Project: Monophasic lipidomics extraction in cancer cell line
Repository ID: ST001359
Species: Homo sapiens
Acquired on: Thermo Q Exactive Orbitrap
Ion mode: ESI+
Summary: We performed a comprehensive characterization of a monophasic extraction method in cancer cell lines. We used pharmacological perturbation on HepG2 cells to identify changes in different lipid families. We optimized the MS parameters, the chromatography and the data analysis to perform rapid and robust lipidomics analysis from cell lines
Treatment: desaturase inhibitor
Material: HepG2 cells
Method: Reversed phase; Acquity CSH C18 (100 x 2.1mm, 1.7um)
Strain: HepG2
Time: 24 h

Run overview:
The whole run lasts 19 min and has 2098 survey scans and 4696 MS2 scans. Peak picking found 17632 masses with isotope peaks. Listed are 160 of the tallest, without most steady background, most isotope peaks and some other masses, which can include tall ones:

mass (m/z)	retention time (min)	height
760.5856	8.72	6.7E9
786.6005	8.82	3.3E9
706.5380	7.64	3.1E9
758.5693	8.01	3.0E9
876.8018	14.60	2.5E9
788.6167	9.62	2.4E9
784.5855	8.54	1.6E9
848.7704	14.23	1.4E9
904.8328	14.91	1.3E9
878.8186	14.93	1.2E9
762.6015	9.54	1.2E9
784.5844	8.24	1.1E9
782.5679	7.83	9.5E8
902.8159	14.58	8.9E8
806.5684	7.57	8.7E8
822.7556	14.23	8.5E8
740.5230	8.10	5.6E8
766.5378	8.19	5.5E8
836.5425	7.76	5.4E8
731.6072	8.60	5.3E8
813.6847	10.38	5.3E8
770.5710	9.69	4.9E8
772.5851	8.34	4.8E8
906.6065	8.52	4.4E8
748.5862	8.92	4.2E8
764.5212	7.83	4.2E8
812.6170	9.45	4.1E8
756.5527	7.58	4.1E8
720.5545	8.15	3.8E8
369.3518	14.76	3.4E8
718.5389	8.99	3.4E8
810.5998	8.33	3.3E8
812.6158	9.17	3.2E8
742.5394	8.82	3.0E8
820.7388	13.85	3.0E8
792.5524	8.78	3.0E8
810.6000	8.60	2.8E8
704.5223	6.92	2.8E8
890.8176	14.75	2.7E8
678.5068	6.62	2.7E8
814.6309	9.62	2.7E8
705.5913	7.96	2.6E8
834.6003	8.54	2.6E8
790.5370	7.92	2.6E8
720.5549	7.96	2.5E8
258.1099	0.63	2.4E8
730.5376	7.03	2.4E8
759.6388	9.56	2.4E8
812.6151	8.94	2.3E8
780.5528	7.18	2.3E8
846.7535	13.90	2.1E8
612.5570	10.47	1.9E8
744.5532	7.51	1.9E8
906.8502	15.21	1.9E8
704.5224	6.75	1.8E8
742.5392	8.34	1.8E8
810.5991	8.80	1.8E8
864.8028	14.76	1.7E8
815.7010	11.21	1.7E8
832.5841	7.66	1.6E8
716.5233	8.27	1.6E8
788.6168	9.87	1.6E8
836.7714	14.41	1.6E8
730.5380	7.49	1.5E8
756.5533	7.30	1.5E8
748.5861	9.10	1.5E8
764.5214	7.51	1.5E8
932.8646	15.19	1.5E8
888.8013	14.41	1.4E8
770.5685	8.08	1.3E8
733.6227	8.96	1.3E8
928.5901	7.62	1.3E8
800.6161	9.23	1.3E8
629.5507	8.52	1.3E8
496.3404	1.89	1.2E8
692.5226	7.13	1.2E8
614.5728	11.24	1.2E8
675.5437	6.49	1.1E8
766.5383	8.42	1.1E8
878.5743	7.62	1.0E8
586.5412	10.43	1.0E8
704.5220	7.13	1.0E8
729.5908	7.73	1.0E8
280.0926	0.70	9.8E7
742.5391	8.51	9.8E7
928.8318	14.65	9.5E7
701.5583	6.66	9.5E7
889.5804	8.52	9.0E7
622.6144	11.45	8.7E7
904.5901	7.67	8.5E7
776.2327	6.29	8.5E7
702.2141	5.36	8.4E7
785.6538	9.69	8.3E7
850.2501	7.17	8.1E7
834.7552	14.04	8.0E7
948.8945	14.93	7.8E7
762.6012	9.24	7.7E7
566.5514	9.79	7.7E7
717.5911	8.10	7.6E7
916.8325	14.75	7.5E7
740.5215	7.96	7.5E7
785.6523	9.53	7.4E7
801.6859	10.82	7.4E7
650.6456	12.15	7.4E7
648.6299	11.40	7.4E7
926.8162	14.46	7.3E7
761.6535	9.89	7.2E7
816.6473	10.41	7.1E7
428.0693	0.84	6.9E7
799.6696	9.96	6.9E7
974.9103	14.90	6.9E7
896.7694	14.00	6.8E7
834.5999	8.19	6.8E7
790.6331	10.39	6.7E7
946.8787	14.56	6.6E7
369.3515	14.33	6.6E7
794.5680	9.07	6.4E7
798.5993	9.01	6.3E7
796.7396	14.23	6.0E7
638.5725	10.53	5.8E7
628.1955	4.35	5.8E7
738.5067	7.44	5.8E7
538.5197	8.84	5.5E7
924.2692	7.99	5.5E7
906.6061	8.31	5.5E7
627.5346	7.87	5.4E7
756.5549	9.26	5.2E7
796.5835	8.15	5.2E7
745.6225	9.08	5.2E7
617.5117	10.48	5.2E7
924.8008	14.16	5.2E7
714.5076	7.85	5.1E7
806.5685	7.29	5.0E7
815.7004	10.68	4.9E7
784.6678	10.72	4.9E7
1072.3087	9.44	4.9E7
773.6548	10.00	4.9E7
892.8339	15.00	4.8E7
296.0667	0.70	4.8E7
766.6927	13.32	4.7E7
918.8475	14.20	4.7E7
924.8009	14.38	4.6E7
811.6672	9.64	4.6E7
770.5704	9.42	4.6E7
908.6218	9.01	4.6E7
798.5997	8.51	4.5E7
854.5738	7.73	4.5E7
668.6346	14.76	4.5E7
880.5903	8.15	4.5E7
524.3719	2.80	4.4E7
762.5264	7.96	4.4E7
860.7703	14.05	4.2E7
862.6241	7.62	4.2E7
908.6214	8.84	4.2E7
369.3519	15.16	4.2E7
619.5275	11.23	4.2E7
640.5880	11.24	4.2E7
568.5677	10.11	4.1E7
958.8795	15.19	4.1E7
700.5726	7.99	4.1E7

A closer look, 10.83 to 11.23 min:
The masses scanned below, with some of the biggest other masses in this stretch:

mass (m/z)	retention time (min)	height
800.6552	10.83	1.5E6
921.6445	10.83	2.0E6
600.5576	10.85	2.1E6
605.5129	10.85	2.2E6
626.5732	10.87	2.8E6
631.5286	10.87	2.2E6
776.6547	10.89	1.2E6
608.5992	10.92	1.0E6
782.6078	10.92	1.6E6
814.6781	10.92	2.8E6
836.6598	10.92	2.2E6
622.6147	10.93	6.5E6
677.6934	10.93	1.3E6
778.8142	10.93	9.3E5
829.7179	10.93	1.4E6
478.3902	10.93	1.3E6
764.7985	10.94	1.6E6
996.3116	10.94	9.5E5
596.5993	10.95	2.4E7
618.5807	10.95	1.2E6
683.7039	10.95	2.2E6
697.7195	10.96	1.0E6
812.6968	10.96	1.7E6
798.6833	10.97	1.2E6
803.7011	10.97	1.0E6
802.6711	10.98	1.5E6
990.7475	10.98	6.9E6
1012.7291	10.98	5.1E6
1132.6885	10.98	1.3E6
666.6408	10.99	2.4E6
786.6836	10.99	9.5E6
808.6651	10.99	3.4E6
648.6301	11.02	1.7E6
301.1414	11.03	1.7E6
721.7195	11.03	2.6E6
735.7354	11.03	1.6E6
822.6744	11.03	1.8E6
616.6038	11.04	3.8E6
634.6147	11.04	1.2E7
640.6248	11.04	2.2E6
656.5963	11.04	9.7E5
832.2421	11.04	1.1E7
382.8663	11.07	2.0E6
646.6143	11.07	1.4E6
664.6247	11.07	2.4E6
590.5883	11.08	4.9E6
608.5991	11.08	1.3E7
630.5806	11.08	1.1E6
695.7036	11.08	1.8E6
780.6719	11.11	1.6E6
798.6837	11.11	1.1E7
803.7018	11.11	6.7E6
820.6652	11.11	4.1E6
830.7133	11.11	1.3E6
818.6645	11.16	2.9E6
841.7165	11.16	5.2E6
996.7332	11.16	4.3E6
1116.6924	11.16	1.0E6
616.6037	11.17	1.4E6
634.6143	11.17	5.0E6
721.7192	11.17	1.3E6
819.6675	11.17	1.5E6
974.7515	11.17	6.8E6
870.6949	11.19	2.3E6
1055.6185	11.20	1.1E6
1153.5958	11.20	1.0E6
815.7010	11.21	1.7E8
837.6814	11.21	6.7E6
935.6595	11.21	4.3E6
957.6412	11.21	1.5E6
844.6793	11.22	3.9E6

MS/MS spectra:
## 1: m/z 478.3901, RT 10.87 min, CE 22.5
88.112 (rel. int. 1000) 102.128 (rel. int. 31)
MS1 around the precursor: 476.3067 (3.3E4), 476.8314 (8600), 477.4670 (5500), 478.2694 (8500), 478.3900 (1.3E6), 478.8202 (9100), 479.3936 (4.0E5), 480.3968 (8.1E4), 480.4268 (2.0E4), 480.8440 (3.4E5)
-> The ion is C29H52NO4+.
Fragment ions: m/z 88.112 C5H14N+

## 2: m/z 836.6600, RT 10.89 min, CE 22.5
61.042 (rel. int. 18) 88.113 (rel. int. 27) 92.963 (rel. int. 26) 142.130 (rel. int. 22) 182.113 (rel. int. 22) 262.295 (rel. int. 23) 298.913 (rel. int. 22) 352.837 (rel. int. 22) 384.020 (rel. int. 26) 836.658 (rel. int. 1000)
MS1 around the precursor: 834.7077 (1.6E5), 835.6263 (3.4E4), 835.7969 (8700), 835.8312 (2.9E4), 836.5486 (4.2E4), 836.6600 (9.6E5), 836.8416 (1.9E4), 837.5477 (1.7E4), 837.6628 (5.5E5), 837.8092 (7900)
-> The ion is C47H91NNaO9+. Another ion of the same compound would help confirm this.

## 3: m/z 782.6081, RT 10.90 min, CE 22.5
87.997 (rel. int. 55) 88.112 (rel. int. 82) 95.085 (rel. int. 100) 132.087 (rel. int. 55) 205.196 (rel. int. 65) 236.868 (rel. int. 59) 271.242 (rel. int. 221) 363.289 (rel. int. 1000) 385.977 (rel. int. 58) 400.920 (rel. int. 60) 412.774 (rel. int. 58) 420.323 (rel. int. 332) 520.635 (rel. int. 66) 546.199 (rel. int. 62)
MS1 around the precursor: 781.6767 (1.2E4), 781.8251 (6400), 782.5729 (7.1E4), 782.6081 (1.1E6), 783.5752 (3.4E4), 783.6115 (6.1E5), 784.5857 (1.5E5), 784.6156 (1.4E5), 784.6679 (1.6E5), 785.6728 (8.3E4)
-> Best ion formula, uncertain: C45H85NO7P+. This scan alone may not settle the call.
Fragment ions: m/z 420.323 C22H47NO4P+ | m/z 363.289 C23H39O3+ | m/z 271.242 C20H31+ | m/z 205.196 C15H25+ | m/z 95.085 C7H11+ | m/z 88.112 C5H14N+

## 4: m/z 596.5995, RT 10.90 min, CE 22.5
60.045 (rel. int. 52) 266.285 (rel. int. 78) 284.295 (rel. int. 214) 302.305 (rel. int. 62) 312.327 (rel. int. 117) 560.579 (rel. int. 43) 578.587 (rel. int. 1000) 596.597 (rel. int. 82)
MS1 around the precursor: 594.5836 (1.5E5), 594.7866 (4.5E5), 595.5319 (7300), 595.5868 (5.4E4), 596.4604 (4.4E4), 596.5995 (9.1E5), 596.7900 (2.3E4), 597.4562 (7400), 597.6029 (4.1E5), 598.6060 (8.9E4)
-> C38H77NO3, seen as [M+H]+: Cer 38:0;O2. Only the total of carbons and double bonds is known. Belongs to ceramide.
Fragment ions: m/z 596.597 C38H78NO3+ precursor | m/z 578.587 C38H76NO2+ loss of H2O | m/z 560.579 C38H74NO+ loss of 2 H2O | m/z 312.327 C20H42NO+ | m/z 302.305 C18H40NO2+ | m/z 284.295 C18H38NO+ | m/z 266.285 C18H36N+

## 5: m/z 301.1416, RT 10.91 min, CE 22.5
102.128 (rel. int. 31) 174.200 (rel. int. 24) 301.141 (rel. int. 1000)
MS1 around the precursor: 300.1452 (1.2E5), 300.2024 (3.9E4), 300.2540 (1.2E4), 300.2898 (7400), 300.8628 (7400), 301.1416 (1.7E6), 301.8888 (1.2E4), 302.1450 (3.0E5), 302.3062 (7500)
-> The ion is C16H22NaO4+. Another ion of the same compound would help confirm this.

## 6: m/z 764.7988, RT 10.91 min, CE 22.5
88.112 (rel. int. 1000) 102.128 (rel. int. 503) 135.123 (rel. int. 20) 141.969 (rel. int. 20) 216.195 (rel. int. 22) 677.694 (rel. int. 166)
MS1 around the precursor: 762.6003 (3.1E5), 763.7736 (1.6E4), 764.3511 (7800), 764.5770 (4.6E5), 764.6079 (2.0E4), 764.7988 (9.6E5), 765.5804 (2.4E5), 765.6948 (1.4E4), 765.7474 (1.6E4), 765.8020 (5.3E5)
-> Small ions: 102.128 C6H16N+, 88.112 C5H14N+.

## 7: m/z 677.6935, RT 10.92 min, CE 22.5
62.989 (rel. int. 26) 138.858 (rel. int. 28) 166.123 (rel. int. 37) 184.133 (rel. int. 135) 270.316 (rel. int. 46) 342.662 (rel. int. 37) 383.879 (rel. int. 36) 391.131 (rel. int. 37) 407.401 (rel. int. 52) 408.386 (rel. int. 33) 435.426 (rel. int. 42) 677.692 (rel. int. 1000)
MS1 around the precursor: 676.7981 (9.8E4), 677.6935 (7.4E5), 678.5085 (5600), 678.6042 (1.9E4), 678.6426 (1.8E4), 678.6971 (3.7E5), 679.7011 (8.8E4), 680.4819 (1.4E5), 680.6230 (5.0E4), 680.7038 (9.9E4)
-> Formula candidates: C44H89N2O2+ 0.42. Small ions: 166.123 C10H16NO+.

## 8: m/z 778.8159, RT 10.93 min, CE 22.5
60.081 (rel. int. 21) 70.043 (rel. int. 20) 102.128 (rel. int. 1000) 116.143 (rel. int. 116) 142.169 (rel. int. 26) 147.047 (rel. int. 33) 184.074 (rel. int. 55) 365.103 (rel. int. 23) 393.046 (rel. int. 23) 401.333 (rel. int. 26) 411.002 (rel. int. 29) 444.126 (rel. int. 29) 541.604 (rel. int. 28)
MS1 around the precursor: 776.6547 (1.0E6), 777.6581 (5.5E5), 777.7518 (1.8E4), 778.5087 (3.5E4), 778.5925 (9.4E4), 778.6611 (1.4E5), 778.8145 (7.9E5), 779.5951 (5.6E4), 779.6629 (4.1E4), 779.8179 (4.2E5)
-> Small ions: 116.143 C7H18N+, 102.128 C6H16N+.

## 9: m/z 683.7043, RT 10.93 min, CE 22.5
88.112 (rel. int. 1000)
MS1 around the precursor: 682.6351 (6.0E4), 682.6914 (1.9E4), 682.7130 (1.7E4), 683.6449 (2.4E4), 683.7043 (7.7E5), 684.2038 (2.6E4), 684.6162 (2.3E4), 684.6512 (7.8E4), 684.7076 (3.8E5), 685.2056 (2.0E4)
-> Formula candidates: C43H91N2O3+ 0.73. If right, neutral C43H90N2O3, [M+H]+. Small ions: 88.112 C5H14N+.

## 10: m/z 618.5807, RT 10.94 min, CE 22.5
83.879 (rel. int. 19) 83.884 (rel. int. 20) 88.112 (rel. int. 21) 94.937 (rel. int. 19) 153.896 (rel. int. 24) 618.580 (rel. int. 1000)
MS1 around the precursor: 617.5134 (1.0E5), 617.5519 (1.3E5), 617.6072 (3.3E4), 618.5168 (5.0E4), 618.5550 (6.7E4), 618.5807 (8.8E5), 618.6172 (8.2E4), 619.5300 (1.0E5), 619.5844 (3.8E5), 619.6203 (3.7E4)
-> Comes out with scan 4, and the two masses fit one molecule, C38H77NO3, as [M+H]+ there and [M+Na]+ here. The ion is then C38H77NNaO3+.

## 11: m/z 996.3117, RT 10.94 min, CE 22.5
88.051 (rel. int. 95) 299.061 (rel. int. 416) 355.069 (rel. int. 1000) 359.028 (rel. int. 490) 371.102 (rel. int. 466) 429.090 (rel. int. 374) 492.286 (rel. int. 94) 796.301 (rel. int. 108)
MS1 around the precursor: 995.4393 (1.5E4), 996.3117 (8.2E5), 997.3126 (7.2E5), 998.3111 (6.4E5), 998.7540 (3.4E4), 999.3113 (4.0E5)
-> Reads as siloxane background ion.

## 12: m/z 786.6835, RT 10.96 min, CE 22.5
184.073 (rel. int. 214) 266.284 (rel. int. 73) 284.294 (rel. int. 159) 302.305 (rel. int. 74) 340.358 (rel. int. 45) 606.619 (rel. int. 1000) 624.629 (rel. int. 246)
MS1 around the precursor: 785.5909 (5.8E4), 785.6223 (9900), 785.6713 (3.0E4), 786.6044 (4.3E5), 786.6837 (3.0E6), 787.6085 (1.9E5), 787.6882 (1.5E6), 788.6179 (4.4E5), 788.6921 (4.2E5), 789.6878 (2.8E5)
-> HexCer 40:0;O2, C46H91NO8, [M+H]+ (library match).
Fragment ions: m/z 624.629 C40H82NO3+ | m/z 606.619 C40H80NO2+ | m/z 340.358 C22H46NO+ | m/z 302.305 C18H40NO2+ | m/z 284.294 C18H38NO+ | m/z 266.284 C18H36N+

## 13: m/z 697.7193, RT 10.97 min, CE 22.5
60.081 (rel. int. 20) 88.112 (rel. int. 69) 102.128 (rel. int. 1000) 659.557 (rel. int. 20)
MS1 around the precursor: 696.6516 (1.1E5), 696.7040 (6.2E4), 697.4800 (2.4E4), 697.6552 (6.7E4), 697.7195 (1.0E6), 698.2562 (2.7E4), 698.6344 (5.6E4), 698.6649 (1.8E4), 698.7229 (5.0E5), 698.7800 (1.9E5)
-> Formula candidates: C44H93N2O3+ 0.84. If right, neutral C44H92N2O3, [M+H]+. Assuming C44H93N2O3+: peaks explained: 102.128 C6H16N+, 88.112 C5H14N+.

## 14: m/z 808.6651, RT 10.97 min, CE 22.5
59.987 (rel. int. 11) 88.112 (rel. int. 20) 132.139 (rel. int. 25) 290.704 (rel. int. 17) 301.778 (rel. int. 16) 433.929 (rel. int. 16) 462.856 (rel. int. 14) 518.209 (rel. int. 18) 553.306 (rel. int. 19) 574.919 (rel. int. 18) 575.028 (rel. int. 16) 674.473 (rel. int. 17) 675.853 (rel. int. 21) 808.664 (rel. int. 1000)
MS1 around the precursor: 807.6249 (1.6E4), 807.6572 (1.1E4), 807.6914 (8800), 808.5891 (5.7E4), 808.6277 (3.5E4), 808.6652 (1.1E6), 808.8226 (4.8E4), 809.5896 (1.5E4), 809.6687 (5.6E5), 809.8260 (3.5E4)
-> Appears at about the same time as scan 12, and together they fit one molecule, C46H91NO8, as [M+H]+ there and [M+Na]+ here. So this ion is probably C46H91NNaO8+.

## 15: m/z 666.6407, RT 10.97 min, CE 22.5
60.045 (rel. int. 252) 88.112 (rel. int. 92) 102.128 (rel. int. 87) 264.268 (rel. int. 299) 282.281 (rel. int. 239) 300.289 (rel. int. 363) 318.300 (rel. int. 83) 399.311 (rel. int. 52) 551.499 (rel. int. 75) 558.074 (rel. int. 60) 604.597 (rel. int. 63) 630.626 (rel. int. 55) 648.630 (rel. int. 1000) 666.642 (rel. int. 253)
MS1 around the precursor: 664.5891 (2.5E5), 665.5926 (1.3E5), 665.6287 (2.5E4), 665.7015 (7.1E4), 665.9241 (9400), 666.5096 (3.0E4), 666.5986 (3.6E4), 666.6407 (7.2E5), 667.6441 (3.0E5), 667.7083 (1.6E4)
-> A weak lead: Cer 42:1;O3, C42H83NO4, [M+H]+.
Fragment ions: m/z 666.642 C42H84NO4+ precursor | m/z 648.630 C42H82NO3+ loss of H2O | m/z 318.300 C18H40NO3+ | m/z 300.289 C18H38NO2+ | m/z 282.281 C18H36NO+ | m/z 264.268 C18H34N+ | m/z 102.128 C6H16N+ | m/z 88.112 C5H14N+ | m/z 60.045 C2H6NO+

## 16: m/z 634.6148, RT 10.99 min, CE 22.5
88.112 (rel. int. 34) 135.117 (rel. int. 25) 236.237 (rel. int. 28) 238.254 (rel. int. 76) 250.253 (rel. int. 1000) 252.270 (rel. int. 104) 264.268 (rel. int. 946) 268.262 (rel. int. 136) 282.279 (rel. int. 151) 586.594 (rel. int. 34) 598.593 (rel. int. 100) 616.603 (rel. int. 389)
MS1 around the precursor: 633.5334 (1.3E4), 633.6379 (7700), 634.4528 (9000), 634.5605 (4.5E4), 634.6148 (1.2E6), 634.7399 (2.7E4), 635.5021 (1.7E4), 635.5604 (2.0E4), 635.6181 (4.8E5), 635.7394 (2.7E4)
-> ceramide; Cer 41:2;O2; C41H79NO3; [M+H]+.
Fragment ions: m/z 616.603 C41H78NO2+ loss of H2O | m/z 598.593 C41H76NO+ loss of 2 H2O | m/z 282.279 C18H36NO+ | m/z 268.262 C17H34NO+ | m/z 264.268 C18H34N+ | m/z 252.270 C17H34N+ | m/z 250.253 C17H32N+ | m/z 238.254 C16H32N+

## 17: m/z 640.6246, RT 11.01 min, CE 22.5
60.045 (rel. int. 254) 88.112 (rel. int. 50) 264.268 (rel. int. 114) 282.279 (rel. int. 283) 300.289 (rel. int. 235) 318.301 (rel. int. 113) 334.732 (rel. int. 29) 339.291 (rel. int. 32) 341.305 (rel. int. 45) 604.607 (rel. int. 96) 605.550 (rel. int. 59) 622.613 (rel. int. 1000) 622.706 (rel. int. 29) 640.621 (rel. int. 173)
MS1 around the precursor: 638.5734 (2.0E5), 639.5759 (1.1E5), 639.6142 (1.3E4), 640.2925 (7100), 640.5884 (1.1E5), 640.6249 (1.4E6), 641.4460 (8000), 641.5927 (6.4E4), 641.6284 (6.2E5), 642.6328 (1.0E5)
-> Probably Cer 40:0;O3, C40H81NO4, as [M+H]+.
Fragment ions: m/z 640.621 C40H82NO4+ precursor | m/z 622.613 C40H80NO3+ loss of H2O | m/z 604.607 C40H78NO2+ loss of 2 H2O | m/z 341.305 C21H41O3+ | m/z 318.301 C18H40NO3+ | m/z 300.289 C18H38NO2+ | m/z 282.279 C18H36NO+ | m/z 264.268 C18H34N+ | m/z 88.112 C5H14N+ | m/z 60.045 C2H6NO+

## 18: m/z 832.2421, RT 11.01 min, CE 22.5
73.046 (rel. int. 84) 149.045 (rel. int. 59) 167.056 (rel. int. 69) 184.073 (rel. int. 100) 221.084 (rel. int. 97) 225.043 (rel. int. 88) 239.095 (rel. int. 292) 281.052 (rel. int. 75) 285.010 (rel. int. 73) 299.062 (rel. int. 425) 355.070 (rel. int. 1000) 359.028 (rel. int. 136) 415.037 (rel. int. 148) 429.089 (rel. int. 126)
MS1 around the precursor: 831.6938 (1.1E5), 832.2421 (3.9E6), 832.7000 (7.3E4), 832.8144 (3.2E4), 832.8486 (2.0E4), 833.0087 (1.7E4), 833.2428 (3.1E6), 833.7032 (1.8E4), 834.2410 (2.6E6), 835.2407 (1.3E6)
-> Reads as siloxane background ion.

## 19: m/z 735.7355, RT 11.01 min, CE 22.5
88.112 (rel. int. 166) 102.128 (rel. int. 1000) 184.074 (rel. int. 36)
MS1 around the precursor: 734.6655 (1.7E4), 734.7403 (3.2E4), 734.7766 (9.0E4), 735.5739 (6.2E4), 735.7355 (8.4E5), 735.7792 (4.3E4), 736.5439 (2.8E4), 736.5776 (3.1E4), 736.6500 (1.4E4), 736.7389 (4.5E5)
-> Formula candidates: C47H95N2O3+ 0.28. Small ions: 102.128 C6H16N+, 88.112 C5H14N+.

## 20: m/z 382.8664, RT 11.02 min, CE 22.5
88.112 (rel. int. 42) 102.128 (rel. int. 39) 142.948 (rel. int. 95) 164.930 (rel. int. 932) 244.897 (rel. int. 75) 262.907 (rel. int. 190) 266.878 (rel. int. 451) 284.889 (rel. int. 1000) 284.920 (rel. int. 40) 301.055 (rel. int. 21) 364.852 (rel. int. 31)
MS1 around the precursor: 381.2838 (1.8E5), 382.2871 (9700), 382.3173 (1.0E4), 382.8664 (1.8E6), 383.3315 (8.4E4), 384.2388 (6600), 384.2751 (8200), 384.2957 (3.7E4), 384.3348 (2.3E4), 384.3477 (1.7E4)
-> Reads as inorganic or metal-containing ion.

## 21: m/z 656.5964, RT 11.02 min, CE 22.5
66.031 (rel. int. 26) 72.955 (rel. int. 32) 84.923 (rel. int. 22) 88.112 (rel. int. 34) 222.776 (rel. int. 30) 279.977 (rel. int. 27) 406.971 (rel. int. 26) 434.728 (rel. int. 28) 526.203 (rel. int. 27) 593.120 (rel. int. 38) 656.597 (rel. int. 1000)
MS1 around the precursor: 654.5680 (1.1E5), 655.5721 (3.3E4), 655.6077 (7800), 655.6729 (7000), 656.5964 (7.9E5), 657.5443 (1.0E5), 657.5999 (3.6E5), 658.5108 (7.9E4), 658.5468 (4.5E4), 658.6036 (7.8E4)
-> Appears at about the same time as scan 16, and the two masses fit one molecule, C41H79NO3, as [M+H]+ there and [M+Na]+ here. So this ion is probably C41H79NNaO3+.

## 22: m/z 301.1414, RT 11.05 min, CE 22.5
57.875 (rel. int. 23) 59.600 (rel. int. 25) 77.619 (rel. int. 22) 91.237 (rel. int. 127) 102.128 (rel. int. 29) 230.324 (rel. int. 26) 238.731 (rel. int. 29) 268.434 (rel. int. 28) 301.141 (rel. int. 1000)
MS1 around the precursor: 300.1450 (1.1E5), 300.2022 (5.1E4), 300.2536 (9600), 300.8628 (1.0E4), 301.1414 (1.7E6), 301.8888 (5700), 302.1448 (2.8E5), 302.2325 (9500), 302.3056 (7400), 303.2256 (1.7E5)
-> The ion is C16H22NaO4+. Another ion of the same compound would help confirm this.

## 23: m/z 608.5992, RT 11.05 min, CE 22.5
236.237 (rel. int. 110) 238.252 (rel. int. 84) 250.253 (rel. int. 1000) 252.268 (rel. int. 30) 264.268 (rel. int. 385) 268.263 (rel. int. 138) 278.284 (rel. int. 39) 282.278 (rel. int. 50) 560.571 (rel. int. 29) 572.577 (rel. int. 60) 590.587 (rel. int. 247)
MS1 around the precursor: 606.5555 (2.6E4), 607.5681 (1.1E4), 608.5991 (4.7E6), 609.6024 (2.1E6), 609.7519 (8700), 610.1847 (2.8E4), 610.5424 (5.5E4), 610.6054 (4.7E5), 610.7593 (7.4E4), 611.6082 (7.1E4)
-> Cer 39:1;O2, C39H77NO3, [M+H]+; ceramide by its class-specific fragments.
Fragment ions: m/z 590.587 C39H76NO2+ loss of H2O | m/z 572.577 C39H74NO+ loss of 2 H2O | m/z 282.278 C18H36NO+ | m/z 268.263 C17H34NO+ | m/z 264.268 C18H34N+ | m/z 250.253 C17H32N+ | m/z 238.252 C16H32N+ | m/z 236.237 C16H30N+

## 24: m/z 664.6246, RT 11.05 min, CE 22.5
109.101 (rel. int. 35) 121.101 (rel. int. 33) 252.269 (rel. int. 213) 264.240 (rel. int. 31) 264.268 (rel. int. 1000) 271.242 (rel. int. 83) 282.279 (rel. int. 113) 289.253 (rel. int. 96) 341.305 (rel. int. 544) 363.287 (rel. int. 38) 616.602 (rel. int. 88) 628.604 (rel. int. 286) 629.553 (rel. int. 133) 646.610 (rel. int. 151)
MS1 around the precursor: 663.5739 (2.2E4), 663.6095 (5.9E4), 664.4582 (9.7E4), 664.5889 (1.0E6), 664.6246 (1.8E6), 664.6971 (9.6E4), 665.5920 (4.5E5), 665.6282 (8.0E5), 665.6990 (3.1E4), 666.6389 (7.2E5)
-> C42H82NO4+; most likely C42H81NO4 as [M+H]+. No structure assigned.
Fragment ions: m/z 646.610 C42H80NO3+ loss of H2O | m/z 628.604 C42H78NO2+ loss of 2 H2O | m/z 616.602 C41H78NO2+ loss of CH4O2 | m/z 341.305 C21H41O3+ | m/z 289.253 C20H33O+ | m/z 282.279 C18H36NO+ | m/z 271.242 C20H31+ | m/z 264.268 C18H34N+ | m/z 252.269 C17H34N+

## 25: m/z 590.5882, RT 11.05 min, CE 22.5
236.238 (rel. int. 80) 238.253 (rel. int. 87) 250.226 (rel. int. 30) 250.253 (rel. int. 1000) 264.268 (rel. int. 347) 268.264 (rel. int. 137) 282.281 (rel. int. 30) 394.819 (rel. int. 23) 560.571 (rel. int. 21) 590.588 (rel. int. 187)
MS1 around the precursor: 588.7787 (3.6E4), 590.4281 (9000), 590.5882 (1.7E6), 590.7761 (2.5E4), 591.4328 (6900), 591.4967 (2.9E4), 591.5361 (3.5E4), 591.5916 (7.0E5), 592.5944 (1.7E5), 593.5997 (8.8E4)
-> Comes out with scan 23, and the two masses fit one molecule, C39H77NO3, as [M+H]+ there and [M+H-H2O]+ here. The ion is then C39H76NO2+.
Fragment ions: m/z 590.588 C39H76NO2+ precursor | m/z 268.264 C17H34NO+ | m/z 264.268 C18H34N+ | m/z 250.253 C17H32N+ | m/z 238.253 C16H32N+ | m/z 236.238 C16H30N+

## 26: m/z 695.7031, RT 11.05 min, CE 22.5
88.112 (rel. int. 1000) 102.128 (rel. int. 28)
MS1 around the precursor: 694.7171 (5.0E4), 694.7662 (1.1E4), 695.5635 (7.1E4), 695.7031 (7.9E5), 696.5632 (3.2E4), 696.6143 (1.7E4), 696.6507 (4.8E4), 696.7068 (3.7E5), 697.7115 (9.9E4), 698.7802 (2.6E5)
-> Formula candidates: C44H91N2O3+ 0.84. If right, neutral C44H90N2O3, [M+H]+. Small ions: 88.112 C5H14N+.

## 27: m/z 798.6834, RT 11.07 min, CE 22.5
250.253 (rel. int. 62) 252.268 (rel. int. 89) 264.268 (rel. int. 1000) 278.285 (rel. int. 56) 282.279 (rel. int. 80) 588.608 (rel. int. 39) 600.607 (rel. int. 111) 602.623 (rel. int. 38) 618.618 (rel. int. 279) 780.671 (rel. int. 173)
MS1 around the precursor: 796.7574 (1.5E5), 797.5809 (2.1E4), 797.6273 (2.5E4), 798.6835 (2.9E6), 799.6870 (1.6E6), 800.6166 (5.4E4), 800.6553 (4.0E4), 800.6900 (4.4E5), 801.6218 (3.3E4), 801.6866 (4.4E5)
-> Level 3: HexCer 18:1;O2/23:0 | C47H91NO8 | [M+H]+.
Fragment ions: m/z 780.671 C47H90NO7+ loss of H2O | m/z 618.618 C41H80NO2+ | m/z 600.607 C41H78NO+ | m/z 282.279 C18H36NO+ | m/z 278.285 C19H36N+ | m/z 264.268 C18H34N+ | m/z 252.268 C17H34N+ | m/z 250.253 C17H32N+

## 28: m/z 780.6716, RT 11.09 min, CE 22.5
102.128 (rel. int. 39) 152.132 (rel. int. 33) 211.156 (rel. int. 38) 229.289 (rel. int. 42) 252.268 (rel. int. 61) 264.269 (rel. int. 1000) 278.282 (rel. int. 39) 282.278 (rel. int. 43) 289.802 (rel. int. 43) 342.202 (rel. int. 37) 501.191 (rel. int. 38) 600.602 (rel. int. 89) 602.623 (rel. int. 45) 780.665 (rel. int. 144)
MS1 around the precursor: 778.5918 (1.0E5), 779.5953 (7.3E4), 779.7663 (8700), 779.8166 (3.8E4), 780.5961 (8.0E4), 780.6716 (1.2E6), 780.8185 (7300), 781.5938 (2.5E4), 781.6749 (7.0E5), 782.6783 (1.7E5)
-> Appears at about the same time as scan 27, and together they fit one molecule, C47H91NO8, as [M+H]+ there and [M+H-H2O]+ here. So this ion is probably C47H90NO7+.
Fragment ions: m/z 780.665 C47H90NO7+ precursor | m/z 602.623 C41H80NO+ | m/z 282.278 C18H36NO+ | m/z 264.269 C18H34N+ | m/z 252.268 C17H34N+

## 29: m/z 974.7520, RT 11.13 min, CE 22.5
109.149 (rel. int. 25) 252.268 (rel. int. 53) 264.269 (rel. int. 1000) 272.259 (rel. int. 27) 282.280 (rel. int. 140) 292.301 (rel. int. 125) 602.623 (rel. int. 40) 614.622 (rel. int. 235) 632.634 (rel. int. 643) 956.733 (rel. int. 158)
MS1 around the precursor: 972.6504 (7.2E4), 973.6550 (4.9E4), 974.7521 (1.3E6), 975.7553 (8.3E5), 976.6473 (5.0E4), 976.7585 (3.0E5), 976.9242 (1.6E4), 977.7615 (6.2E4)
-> C54H104NO13+; most likely C54H103NO13 as [M+H]+. No structure assigned. Class: Sphingolipids.
Fragment ions: m/z 632.634 C42H82NO2+ | m/z 614.622 C42H80NO+ | m/z 292.301 C20H38N+ | m/z 282.280 C18H36NO+ | m/z 264.269 C18H34N+ | m/z 252.268 C17H34N+

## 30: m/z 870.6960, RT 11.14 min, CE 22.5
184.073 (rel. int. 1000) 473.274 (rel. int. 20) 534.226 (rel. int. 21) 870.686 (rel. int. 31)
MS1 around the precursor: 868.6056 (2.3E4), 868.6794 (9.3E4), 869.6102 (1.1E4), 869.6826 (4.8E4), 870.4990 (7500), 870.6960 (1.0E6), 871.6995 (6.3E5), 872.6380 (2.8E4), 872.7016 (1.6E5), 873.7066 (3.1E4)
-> [M+H]+ of PC 42:2, C50H96NO8P (rule-based lipid annotation).
Fragment ions: m/z 870.686 C50H97NO8P+ precursor | m/z 184.073 C5H15NO4P+

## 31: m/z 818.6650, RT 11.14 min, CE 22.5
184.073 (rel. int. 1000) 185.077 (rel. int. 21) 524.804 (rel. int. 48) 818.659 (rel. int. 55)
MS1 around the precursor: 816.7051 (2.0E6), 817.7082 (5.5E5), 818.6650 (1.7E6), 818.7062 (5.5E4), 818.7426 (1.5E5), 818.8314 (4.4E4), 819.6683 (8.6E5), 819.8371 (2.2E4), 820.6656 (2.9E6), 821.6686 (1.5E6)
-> Fragments are those of a phosphatidylcholine. Mass fits PC 38:0, C46H92NO8P, as [M+H]+. Sum composition; the individual chains are not resolved.
Fragment ions: m/z 818.659 C46H93NO8P+ precursor | m/z 184.073 C5H15NO4P+

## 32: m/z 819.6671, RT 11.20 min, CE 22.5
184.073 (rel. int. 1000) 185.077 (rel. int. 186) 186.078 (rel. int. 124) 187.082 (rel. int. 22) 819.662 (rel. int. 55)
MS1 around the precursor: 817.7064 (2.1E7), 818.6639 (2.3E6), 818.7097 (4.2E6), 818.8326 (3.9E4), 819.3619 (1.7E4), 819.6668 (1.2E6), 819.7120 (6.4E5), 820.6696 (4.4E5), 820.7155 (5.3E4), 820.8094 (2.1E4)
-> Probably PC 38:0, C46H92NO8P, as [M+H]+. The selected precursor is its M+1 isotope peak.

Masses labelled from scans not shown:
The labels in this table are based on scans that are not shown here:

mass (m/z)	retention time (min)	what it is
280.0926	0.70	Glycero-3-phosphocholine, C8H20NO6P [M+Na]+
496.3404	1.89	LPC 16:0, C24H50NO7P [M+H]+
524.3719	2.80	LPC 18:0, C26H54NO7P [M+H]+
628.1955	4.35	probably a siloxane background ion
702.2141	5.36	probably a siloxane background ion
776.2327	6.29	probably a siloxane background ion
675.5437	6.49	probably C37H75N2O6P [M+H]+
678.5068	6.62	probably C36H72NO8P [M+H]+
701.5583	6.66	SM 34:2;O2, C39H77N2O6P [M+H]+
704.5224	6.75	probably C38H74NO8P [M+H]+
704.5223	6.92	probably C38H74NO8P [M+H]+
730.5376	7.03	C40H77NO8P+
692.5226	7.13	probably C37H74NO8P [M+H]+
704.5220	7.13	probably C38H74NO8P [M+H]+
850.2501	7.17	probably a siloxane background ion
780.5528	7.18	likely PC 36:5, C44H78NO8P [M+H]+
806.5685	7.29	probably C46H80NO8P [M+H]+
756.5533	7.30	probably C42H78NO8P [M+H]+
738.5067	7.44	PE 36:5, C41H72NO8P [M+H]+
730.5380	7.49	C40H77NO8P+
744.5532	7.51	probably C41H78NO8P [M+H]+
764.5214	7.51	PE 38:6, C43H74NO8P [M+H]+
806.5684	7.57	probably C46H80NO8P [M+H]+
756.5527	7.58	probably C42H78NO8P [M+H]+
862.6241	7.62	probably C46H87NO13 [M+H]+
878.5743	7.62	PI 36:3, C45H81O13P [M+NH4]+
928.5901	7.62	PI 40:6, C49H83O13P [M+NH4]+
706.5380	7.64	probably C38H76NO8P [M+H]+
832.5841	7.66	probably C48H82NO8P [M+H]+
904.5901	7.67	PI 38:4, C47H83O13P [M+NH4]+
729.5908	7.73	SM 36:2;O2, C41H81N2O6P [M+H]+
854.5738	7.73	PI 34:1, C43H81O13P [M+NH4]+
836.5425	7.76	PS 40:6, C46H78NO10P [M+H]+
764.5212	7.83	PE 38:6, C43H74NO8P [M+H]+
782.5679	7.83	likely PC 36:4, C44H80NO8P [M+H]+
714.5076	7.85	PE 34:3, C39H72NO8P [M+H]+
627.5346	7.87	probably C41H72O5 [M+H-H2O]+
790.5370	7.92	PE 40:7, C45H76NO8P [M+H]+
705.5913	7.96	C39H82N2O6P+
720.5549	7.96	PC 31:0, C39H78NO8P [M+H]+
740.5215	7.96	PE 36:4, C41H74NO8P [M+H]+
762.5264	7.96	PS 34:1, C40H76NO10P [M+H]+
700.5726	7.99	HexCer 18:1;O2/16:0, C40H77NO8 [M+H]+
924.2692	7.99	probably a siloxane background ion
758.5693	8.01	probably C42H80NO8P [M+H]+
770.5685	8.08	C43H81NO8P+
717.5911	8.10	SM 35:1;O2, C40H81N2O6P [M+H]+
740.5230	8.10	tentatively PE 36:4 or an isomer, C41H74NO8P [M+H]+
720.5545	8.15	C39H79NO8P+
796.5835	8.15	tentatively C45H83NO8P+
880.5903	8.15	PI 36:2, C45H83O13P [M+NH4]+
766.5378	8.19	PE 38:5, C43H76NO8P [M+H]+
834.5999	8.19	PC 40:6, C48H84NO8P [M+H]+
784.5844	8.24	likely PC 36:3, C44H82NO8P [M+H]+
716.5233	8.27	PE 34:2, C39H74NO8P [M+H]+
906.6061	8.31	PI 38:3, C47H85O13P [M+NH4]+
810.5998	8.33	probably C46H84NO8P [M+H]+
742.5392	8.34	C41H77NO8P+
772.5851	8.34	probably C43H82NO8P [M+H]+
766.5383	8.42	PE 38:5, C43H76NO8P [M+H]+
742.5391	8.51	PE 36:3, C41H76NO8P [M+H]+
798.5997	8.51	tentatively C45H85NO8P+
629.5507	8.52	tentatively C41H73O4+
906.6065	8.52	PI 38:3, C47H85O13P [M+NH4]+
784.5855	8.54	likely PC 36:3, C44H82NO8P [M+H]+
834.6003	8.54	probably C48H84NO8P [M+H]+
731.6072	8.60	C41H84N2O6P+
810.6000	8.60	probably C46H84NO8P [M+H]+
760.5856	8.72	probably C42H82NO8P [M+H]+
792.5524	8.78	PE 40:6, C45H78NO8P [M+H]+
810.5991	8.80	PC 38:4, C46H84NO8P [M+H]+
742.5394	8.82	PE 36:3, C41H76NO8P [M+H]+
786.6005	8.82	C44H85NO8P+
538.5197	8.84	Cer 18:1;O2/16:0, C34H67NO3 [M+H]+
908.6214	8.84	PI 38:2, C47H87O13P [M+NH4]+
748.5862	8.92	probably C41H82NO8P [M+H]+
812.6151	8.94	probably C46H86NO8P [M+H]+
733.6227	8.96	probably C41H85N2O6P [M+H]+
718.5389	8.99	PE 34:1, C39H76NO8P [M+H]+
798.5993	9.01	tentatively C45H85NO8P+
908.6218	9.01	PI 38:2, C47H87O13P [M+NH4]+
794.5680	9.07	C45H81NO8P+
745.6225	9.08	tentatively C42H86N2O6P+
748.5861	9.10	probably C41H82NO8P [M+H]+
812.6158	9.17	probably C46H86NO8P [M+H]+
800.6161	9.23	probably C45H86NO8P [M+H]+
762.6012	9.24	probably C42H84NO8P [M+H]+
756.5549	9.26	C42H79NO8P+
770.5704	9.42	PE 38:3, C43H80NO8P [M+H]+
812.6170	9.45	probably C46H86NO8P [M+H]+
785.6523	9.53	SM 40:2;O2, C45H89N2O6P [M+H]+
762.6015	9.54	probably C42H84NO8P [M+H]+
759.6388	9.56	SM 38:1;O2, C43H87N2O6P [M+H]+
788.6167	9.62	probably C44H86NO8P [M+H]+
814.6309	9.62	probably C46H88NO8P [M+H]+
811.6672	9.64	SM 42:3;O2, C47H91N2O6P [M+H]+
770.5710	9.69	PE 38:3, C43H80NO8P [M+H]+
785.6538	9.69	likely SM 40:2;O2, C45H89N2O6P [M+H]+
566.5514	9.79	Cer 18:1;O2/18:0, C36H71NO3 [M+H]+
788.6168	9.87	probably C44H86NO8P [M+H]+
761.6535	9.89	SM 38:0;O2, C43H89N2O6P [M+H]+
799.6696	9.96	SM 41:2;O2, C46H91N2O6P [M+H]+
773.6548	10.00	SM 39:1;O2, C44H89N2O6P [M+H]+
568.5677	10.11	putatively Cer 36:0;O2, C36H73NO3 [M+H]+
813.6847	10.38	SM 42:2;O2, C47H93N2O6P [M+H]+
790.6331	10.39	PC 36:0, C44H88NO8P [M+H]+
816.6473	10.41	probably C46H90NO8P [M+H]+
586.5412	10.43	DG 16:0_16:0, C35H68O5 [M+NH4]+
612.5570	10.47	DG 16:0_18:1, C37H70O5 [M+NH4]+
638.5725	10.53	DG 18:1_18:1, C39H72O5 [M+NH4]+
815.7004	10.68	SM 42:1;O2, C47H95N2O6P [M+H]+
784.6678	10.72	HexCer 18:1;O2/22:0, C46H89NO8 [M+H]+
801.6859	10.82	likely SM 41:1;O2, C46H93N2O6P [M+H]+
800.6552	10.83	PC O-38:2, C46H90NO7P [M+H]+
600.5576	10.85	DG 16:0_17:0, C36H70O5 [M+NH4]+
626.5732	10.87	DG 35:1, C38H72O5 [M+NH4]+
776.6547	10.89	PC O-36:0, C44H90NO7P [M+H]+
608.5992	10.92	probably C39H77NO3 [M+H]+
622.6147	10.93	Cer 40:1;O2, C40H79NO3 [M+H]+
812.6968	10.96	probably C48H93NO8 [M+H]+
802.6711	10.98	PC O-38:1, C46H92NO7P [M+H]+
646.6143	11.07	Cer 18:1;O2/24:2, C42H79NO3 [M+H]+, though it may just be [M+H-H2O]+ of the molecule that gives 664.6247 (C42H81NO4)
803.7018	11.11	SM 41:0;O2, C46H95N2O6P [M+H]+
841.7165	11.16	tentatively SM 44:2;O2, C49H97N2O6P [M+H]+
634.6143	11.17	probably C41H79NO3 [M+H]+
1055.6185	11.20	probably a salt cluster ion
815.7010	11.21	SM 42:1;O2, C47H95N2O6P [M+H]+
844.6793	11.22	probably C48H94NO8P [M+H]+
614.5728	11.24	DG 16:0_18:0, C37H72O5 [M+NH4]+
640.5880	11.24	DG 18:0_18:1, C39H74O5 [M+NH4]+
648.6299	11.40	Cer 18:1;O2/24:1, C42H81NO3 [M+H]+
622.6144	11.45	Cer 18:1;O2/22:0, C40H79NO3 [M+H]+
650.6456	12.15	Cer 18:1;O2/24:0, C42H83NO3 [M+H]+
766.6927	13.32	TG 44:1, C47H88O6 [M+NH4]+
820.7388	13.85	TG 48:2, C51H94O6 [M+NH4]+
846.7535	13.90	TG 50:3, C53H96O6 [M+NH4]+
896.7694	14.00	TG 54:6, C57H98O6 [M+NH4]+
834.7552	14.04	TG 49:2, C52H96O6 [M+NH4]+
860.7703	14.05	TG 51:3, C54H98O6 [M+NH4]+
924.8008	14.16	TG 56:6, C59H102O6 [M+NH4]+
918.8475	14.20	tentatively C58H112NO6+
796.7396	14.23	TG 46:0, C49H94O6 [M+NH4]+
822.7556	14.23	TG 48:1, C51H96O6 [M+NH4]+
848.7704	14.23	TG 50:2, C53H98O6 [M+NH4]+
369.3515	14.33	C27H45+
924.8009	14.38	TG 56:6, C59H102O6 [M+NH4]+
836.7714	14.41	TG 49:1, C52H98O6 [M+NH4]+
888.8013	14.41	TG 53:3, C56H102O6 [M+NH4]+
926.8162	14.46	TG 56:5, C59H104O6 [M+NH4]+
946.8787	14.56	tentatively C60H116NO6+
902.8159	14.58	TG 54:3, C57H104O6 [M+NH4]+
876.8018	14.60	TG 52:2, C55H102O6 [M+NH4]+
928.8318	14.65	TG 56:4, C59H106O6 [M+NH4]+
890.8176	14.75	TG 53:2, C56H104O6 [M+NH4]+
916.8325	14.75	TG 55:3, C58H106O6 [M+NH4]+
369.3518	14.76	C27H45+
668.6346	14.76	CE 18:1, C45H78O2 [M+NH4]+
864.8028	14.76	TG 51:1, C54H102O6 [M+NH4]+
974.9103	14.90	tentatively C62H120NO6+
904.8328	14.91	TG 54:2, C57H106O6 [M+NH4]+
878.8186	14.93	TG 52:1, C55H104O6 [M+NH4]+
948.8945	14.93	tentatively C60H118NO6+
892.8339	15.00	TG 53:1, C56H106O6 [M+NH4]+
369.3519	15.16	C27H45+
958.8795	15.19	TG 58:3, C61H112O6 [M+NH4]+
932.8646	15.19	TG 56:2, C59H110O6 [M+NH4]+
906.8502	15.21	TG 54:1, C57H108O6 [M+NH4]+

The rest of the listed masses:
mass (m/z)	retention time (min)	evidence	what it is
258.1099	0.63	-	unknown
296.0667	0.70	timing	probably [M+K]+ of the molecule that gives 280.0926 (Glycero-3-phosphocholine)
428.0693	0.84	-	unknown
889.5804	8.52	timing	probably [M+H]+ of the molecule that gives 906.6065 (PI 38:3)
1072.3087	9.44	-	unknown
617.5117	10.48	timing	probably [M+Na]+ of the molecule that gives 612.5570 (DG 16:0_18:1)
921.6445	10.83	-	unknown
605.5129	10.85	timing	probably [M+Na]+ of the molecule that gives 600.5576 (DG 16:0_17:0)
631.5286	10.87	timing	probably [M+Na]+ of the molecule that gives 626.5732 (DG 35:1)
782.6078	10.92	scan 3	tentatively C45H85NO7P+
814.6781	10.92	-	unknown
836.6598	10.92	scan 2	probably C47H91NNaO9+
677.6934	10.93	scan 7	unknown
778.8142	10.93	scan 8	unknown
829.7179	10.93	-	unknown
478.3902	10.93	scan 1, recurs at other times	C29H52NO4+ (perhaps background, or a peak's tail)
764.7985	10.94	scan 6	unknown
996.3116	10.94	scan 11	probably a siloxane background ion
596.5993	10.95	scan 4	putatively Cer 38:0;O2, C38H77NO3 [M+H]+
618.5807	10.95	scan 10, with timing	probably [M+Na]+ of the molecule that gives 596.5993 (putatively Cer 38:0;O2)
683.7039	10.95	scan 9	unknown
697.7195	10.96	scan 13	unknown
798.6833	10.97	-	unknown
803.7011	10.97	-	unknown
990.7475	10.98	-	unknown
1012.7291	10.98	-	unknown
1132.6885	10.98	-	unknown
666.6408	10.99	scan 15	tentatively Cer 42:1;O3, C42H83NO4 [M+H]+
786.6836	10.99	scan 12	putatively HexCer 40:0;O2, C46H91NO8 [M+H]+
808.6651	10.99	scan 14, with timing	probably [M+Na]+ of the molecule that gives 786.6836 (putatively HexCer 40:0;O2)
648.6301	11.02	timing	probably [M+H-H2O]+ of the molecule that gives 666.6408 (tentatively Cer 42:1;O3)
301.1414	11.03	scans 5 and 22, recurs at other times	probably C16H22NaO4+ (perhaps background, or a peak's tail)
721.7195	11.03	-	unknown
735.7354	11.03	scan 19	unknown
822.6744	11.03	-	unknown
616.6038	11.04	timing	probably [M+H-H2O]+ of the molecule that gives 634.6147 (Cer 41:2;O2)
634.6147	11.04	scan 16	Cer 41:2;O2, C41H79NO3 [M+H]+
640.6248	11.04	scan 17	likely Cer 40:0;O3, C40H81NO4 [M+H]+
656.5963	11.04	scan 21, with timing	probably [M+Na]+ of the molecule that gives 634.6147 (Cer 41:2;O2)
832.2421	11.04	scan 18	probably a siloxane background ion
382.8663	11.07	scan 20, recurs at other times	probably an inorganic or metal-containing ion (perhaps background, or a peak's tail)
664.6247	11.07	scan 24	probably C42H81NO4 [M+H]+
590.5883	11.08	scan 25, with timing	probably [M+H-H2O]+ of the molecule that gives 608.5991 (Cer 39:1;O2)
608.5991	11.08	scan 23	Cer 39:1;O2, C39H77NO3 [M+H]+
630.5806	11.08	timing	probably [M+Na]+ of the molecule that gives 608.5991 (Cer 39:1;O2)
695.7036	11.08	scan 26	unknown
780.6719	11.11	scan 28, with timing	probably [M+H-H2O]+ of the molecule that gives 798.6837 (HexCer 18:1;O2/23:0)
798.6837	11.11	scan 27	HexCer 18:1;O2/23:0, C47H91NO8 [M+H]+
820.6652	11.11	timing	probably [M+Na]+ of the molecule that gives 798.6837 (HexCer 18:1;O2/23:0)
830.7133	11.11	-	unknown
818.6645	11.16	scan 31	PC 38:0, C46H92NO8P [M+H]+
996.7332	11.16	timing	probably [M+Na]+ of the molecule that gives 974.7515 (C54H103NO13)
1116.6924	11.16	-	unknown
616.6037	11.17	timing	probably [M+H-H2O]+ of the molecule that gives 634.6143 (C41H79NO3)
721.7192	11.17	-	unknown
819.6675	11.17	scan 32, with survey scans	probably an isotope peak of 818.6645
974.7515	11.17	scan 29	probably C54H103NO13 [M+H]+
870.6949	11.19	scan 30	PC 42:2, C50H96NO8P [M+H]+
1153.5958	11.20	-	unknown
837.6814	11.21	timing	probably [M+Na]+ of the molecule that gives 815.7010 (SM 42:1;O2)
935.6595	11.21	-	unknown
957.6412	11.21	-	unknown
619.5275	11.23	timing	probably [M+Na]+ of the molecule that gives 614.5728 (DG 16:0_18:0)

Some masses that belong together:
- At 0.70 min, 2 masses probably come from one molecule, Glycero-3-phosphocholine (C8H20NO6P): 280.0926 [M+Na]+ and 296.0667 [M+K]+.
- At 8.52 min, 2 masses probably come from one molecule, PI 38:3 (C47H85O13P): 906.6065 [M+NH4]+ and 889.5804 [M+H]+.
- At 10.47 min, 2 masses probably come from one molecule, DG 16:0_18:1 (C37H70O5): 612.5570 [M+NH4]+ and 617.5117 [M+Na]+.
- At 10.85 min, 2 masses probably come from one molecule, DG 16:0_17:0 (C36H70O5): 600.5576 [M+NH4]+ and 605.5129 [M+Na]+.
- At 10.87 min, 2 masses probably come from one molecule, DG 35:1 (C38H72O5): 626.5732 [M+NH4]+ and 631.5286 [M+Na]+.
- At 10.95 min, 2 masses probably come from one molecule, putatively Cer 38:0;O2 (C38H77NO3): 596.5993 [M+H]+ and 618.5807 [M+Na]+.
- At 10.99 min, 2 masses probably come from one molecule, putatively HexCer 40:0;O2 (C46H91NO8): 786.6836 [M+H]+ and 808.6651 [M+Na]+.
- At 10.99 min, 2 masses probably come from one molecule, tentatively Cer 42:1;O3 (C42H83NO4): 666.6408 [M+H]+ and 648.6301 [M+H-H2O]+.
- At 11.04 min, 3 masses probably come from one molecule, Cer 41:2;O2 (C41H79NO3): 634.6147 [M+H]+, 656.5963 [M+Na]+ and 616.6038 [M+H-H2O]+.
- At 11.08 min, 3 masses probably come from one molecule, Cer 39:1;O2 (C39H77NO3): 608.5991 [M+H]+, 630.5806 [M+Na]+ and 590.5883 [M+H-H2O]+.
- At 11.11 min, 3 masses probably come from one molecule, HexCer 18:1;O2/23:0 (C47H91NO8): 798.6837 [M+H]+, 820.6652 [M+Na]+ and 780.6719 [M+H-H2O]+.
- At 11.17 min, 2 masses probably come from one molecule, C54H103NO13: 974.7515 [M+H]+ and 996.7332 [M+Na]+.
- At 11.17 min, 2 masses probably come from one molecule, C41H79NO3: 634.6143 [M+H]+ and 616.6037 [M+H-H2O]+.
- At 11.21 min, 2 masses probably come from one molecule, SM 42:1;O2 (C47H95N2O6P): 815.7010 [M+H]+ and 837.6814 [M+Na]+.
- At 11.24 min, 2 masses probably come from one molecule, DG 16:0_18:0 (C37H72O5): 614.5728 [M+NH4]+ and 619.5275 [M+Na]+.